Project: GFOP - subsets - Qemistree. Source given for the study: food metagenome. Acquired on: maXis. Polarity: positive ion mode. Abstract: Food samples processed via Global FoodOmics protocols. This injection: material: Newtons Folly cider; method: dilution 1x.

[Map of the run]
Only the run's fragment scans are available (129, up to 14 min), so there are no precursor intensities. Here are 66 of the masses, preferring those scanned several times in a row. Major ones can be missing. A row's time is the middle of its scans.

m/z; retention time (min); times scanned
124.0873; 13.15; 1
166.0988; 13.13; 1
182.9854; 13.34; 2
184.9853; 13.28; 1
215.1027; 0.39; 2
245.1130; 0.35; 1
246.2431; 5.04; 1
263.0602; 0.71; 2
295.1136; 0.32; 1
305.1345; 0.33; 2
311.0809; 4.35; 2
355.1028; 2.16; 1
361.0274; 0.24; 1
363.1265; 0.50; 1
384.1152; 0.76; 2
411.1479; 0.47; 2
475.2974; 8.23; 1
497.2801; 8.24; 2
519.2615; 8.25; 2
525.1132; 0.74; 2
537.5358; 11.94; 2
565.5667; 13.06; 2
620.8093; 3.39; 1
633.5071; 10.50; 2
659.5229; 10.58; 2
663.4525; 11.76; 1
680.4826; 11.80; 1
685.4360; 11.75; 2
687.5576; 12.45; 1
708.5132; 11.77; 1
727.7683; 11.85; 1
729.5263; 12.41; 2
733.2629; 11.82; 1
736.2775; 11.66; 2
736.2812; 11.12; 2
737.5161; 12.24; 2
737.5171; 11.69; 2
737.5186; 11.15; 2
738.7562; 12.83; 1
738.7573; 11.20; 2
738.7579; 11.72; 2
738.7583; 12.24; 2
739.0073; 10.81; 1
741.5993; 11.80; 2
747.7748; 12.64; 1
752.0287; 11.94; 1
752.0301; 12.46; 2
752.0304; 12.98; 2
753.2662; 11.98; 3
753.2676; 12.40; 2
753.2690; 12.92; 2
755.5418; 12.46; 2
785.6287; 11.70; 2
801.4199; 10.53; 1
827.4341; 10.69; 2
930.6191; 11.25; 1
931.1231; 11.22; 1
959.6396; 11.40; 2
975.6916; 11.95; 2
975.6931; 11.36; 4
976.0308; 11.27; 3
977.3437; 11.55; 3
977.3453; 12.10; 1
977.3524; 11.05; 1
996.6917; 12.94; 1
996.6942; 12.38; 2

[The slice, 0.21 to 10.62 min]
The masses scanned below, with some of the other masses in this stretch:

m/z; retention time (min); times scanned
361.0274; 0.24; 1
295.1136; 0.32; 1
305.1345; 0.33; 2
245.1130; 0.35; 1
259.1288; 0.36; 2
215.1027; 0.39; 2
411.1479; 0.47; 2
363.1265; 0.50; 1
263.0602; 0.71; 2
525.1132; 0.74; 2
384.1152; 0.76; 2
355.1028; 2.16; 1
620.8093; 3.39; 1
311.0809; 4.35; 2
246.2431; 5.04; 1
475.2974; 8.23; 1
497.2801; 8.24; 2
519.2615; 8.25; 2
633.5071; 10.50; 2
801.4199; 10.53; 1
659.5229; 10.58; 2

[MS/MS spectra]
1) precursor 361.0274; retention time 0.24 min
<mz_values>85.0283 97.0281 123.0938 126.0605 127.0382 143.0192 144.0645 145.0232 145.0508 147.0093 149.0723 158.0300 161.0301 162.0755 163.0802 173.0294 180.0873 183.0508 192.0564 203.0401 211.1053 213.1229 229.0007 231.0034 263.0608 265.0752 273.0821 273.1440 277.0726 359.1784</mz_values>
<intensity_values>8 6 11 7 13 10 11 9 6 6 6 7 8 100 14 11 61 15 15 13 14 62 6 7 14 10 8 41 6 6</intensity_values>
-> Likely inorganic or metal-containing ion. This scan alone may not settle the call.

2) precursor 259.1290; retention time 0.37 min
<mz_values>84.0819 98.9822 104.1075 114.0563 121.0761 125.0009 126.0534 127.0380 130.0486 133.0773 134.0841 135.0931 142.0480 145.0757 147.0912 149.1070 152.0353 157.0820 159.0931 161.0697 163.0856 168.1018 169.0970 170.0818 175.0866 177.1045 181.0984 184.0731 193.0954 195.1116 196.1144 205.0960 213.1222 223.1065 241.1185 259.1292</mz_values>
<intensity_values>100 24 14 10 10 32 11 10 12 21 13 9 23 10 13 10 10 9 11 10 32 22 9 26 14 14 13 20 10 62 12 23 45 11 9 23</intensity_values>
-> Likely formula C11H18N2O5 ([M+H]+, ion C11H19N2O5+). Class: Carboxylic acids and derivatives.
Possible structures for C11H18N2O5 [M+H]+ (probability):
- Pyrosaccharopine, NC(CCCCN1C(=O)CCC1C(=O)O)C(=O)O, p=0.10
- gamma-L-Glutamyl-L-pipecolic acid, NC(CCC(=O)N1CCCCC1C(=O)O)C(=O)O, p=0.04
- something else, p=0.86
Annotated peaks:
- 104.1075 = C5H14NO+ (C6H5NO4 lost)
- 121.0761 = C7H9N2+ (C4H10O5 lost)
- 127.0380 = C6H7O3+ (C5H12N2O2 lost)
- 134.0841 = C8H10N2+•
- 145.0757 = C9H9N2+
- 147.0912 = C9H11N2+
- 149.1070 = C9H13N2+ (C2H6O5 lost)
- 163.0856 = C9H11N2O+
- 168.1018 = C9H14NO2+ (C2H5NO3 lost)
- 169.0970 = C8H13N2O2+ (C3H6O3 lost)
- 170.0818 = C8H12NO3+ (C3H7NO2 lost)
- 175.0866 = C10H11N2O+
- 195.1116 = C10H15N2O2+ (CH2O2 + H2O lost)
- 205.0960 = C11H13N2O2+ (3 H2O lost)
- 213.1222 = C10H17N2O3+ (CH2O2 lost)
- 223.1065 = C11H15N2O3+ (2 H2O lost)
- 241.1185 = C11H17N2O4+ (H2O lost)
- 259.1292 = C11H19N2O5+ precursor

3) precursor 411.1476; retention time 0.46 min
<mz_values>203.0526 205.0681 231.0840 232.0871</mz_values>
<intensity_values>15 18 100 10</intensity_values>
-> Mass differences fit C6H12O6 to 231.0840. Ranked ion formulas (unconfirmed): C20H27O7S+, score 0.23; C21H23N4O3S+, score 0.10. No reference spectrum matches.

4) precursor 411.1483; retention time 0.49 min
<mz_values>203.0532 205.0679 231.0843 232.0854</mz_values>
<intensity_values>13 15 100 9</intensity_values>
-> Mass differences fit C6H12O6 to 231.0843. Ranked ion formulas (unconfirmed): C21H23N4O3S+, score 0.35. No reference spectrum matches.

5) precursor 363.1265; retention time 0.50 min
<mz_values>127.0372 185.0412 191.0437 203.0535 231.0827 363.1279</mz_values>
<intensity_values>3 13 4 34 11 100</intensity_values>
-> Best ion formula, uncertain: C13H24NaO10+. Class: Organooxygen compounds.
Possible structures for C13H24O10 [M+Na]+ (probability):
- COC1OC(C)C(O)C(O)C1OC1OC(CO)C(O)C(O)C1O, p=0.22
- COC1OC(C)C(OC2OC(CO)C(O)C(O)C2O)C(O)C1O, p=0.11
- CC1C(O)C(CO)OC(OC2C(O)C(O)OC(CO)C2O)C1O, p=0.06
- COC1OC(C)C(O)C(OC2OC(CO)C(O)C(O)C2O)C1O (in silico), p=0.03
- something else, p=0.58
Annotated peaks:
- 127.0372 = C4H8NaO3+
- 185.0412 = C6H10NaO5+ (C7H14O5 lost)
- 203.0535 = C6H12NaO6+ (C7H12O4 lost)
- 231.0827 = C8H16NaO6+ (C5H8O4 lost)
- 363.1279 = C13H24NaO10+ precursor

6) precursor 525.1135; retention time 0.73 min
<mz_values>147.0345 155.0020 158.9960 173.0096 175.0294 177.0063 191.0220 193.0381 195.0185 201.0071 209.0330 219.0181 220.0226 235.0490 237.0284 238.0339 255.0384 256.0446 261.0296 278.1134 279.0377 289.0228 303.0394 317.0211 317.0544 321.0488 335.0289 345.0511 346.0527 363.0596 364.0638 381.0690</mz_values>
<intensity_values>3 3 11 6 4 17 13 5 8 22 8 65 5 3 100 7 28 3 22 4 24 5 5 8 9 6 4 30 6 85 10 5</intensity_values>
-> Mass differences fit C6H10O5 to 363.0596, C6H12O6 to 345.0511, C12H20O10 to 201.0071. Formula: undetermined. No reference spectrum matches.

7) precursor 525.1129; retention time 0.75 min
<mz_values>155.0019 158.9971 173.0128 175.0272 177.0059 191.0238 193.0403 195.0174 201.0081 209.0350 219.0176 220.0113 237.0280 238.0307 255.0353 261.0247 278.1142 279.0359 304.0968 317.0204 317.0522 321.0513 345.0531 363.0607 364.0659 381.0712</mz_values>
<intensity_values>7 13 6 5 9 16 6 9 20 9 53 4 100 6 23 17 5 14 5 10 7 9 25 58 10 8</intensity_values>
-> Mass differences fit C6H10O5 to 363.0607, C12H20O10 to 201.0081. Formula: undetermined. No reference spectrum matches.

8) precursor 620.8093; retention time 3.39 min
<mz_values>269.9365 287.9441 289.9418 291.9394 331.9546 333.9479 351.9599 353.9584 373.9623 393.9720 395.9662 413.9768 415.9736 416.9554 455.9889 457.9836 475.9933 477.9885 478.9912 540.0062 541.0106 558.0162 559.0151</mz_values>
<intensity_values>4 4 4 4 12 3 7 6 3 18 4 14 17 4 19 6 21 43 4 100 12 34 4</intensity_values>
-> Likely inorganic or metal-containing ion.

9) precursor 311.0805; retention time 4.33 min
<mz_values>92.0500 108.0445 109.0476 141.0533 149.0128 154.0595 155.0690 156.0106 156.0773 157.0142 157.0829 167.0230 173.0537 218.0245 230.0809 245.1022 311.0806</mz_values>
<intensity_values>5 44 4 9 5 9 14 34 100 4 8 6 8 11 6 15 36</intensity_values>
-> [M+H]+ of C12H14N4O4S, probably Sulfadimethoxine, COc1cc(NS(=O)(=O)c2ccc(N)cc2)nc(OC)n1. Class: Benzene and substituted derivatives.
Possible structures for C12H14N4O4S [M+H]+ (probability):
- Sulfadimethoxine, COc1cc(NS(=O)(=O)c2ccc(N)cc2)nc(OC)n1, p=0.78
- sulphamoprine, COc1cc(OC)nc(NS(=O)(=O)c2ccc(N)cc2)n1, p=0.09
- Sulfadoxine, COc1ncnc(NS(=O)(=O)c2ccc(N)cc2)c1OC, p=0.05
- something else, p=0.08
Annotated peaks:
- 92.0500 = C6H6N+ (*c1ccc(N)cc1)
- 108.0445 = C6H6NO+
- 155.0690 = C6H9N3O2+•
- 156.0106 = C6H6NO2S+ (*S(=O)(=O)c1ccc(N)cc1)
- 156.0773 = C6H10N3O2+ (*Nc1cc(OC)nc(OC)n1)
- 218.0245 = C9H6N4OS+•
- 245.1022 = C12H13N4O2+ (H2O2S lost)
- 311.0806 = C12H15N4O4S+ precursor

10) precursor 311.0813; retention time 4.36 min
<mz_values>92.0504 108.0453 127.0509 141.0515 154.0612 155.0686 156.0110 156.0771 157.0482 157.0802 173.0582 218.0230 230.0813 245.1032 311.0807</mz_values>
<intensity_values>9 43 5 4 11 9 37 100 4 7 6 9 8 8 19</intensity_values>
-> [M+H]+ of C12H14N4O4S, probably Sulfadimethoxine, COc1cc(NS(=O)(=O)c2ccc(N)cc2)nc(OC)n1. Class: Benzene and substituted derivatives.
Possible structures for C12H14N4O4S [M+H]+ (probability):
- Sulfadimethoxine, COc1cc(NS(=O)(=O)c2ccc(N)cc2)nc(OC)n1, p=0.79
- sulphamoprine, COc1cc(OC)nc(NS(=O)(=O)c2ccc(N)cc2)n1, p=0.09
- Sulfadoxine, COc1ncnc(NS(=O)(=O)c2ccc(N)cc2)c1OC, p=0.05
- something else, p=0.07
Annotated peaks:
- 92.0504 = C6H6N+ (*c1ccc(N)cc1)
- 108.0453 = C6H6NO+
- 127.0509 = C5H7N2O2+ (C7H8N2O2S lost)
- 154.0612 = C6H8N3O2+ (*Nc1cc(OC)nc(OC)n1)
- 156.0110 = C6H6NO2S+ (*S(=O)(=O)c1ccc(N)cc1)
- 156.0771 = C6H10N3O2+ (*Nc1cc(OC)nc(OC)n1)
- 218.0230 = C6H8N3O4S+ (*S(=O)(=O)Nc1cc(OC)nc(OC)n1)
- 245.1032 = C12H13N4O2+ (H2O2S lost)
- 311.0807 = C12H15N4O4S+ precursor

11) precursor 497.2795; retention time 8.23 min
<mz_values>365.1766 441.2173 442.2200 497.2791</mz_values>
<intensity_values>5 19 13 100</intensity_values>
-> [M+Na]+ of C28H43O4P; best candidate, uncertain: bis(2,4-ditert-butylphenyl) hydrogen phosphate, CC(C)(C)c1ccc(OP(=O)(O)Oc2ccc(C(C)(C)C)cc2C(C)(C)C)c(C(C)(C)C)c1. Class: Organic phosphoric acids and derivatives. Another ion of the same compound would help confirm this.
Annotated peaks:
- 441.2173 = C24H35NaO4P+ (C4H8 lost)
- 497.2791 = C28H43NaO4P+ precursor

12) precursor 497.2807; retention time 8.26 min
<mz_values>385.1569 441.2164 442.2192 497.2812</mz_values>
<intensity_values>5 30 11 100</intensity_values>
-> [M+Na]+ of C28H43O4P; best candidate, uncertain: bis(2,4-ditert-butylphenyl) hydrogen phosphate, CC(C)(C)c1ccc(OP(=O)(O)Oc2ccc(C(C)(C)C)cc2C(C)(C)C)c(C(C)(C)C)c1. Class: Organic phosphoric acids and derivatives. Another ion of the same compound would help confirm this.
Annotated peaks:
- 441.2164 = C24H35NaO4P+ (C4H8 lost)
- 497.2812 = C28H43NaO4P+ precursor

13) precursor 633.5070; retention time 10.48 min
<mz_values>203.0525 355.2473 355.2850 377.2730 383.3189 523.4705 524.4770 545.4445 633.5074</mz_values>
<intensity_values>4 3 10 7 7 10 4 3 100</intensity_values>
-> Likely formula C37H70O6 ([M+Na]+, ion C37H70NaO6+). Class: Glycerolipids.
Annotated peaks:
- 203.0525 = C6H12NaO6+
- 355.2850 = C21H39O4+
- 633.5074 = C37H70NaO6+ precursor

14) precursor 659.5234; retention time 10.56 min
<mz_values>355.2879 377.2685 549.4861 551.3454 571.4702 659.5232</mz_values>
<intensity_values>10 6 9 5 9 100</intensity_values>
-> Ion formula C39H72NaO6+; adduct and structure open. Class: Glycerolipids.

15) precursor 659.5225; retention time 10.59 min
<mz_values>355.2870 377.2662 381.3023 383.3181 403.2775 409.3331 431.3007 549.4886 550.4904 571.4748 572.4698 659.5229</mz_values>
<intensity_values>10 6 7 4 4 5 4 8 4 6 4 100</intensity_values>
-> Ion formula C39H72NaO6+; adduct and structure open. Class: Glycerolipids.
Annotated peaks:
- 381.3023 = C23H41O4+
- 383.3181 = C23H43O4+
- 409.3331 = C25H45O4+
- 571.4748 = C37H63O4+
- 659.5229 = C39H72NaO6+ precursor

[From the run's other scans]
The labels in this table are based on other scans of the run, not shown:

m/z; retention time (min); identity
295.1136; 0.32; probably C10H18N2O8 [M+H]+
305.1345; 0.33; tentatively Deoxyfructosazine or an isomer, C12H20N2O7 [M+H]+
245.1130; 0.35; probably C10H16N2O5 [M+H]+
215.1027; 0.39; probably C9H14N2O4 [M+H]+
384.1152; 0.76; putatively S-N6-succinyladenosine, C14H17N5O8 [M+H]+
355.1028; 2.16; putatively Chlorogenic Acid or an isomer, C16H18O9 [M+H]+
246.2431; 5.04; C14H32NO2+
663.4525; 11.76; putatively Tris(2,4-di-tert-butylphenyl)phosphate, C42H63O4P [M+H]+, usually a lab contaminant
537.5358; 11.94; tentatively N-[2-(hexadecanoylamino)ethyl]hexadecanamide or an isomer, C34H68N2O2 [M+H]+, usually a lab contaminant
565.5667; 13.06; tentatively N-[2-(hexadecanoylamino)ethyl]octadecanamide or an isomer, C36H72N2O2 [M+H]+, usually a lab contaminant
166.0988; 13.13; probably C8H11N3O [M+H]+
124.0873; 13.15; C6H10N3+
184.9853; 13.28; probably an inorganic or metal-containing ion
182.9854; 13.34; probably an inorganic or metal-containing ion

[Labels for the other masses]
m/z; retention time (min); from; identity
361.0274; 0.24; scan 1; probably an inorganic or metal-containing ion
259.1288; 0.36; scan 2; probably C11H18N2O5 [M+H]+
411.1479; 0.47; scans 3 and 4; unassigned
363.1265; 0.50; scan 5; tentatively C13H24NaO10+
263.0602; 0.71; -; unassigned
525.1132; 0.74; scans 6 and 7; unassigned
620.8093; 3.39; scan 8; probably an inorganic or metal-containing ion
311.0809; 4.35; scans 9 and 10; likely Sulfadimethoxine, C12H14N4O4S [M+H]+, often an added standard
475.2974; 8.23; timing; probably [M+H]+ of the molecule that gives 497.2801 (C28H43O4P), usually a lab contaminant
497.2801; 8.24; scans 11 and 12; tentatively bis(2,4-ditert-butylphenyl) hydrogen phosphate, C28H43O4P [M+Na]+, usually a lab contaminant
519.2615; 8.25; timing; probably [M+2Na-H]+ of the molecule that gives 497.2801 (C28H43O4P), usually a lab contaminant
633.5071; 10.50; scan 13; probably C37H70O6 [M+Na]+
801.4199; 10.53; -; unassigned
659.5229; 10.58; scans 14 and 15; C39H72NaO6+
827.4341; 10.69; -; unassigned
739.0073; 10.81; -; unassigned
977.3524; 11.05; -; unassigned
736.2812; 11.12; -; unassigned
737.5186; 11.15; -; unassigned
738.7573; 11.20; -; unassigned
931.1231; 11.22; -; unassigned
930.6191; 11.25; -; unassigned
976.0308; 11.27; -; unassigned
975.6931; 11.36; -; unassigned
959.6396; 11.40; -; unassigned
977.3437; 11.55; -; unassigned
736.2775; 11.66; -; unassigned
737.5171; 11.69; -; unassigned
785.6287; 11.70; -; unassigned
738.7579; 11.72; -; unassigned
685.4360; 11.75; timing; probably [M+Na]+ of the molecule that gives 663.4525 (putatively Tris(2,4-di-tert-butylphenyl)phosphate), usually a lab contaminant
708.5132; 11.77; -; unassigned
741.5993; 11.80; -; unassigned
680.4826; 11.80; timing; probably [M+NH4]+ of the molecule that gives 663.4525 (putatively Tris(2,4-di-tert-butylphenyl)phosphate), usually a lab contaminant
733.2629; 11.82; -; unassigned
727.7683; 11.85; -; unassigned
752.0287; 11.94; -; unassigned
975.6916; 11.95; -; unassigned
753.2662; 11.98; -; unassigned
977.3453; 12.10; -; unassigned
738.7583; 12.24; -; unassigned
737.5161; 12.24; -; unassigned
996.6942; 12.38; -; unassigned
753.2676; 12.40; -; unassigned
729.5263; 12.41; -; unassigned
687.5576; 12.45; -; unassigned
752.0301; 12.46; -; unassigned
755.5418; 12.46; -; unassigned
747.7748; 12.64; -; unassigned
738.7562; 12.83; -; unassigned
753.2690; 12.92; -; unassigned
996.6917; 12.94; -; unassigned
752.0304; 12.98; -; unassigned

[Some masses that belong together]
- At 8.24 min, 3 masses probably come from one molecule, tentatively bis(2,4-ditert-butylphenyl) hydrogen phosphate (C28H43O4P), usually a lab contaminant: 497.2801 [M+Na]+, 475.2974 [M+H]+ and 519.2615 [M+2Na-H]+.
- At 11.76 min, 3 masses probably come from one molecule, putatively Tris(2,4-di-tert-butylphenyl)phosphate (C42H63O4P), usually a lab contaminant: 663.4525 [M+H]+, 685.4360 [M+Na]+ and 680.4826 [M+NH4]+.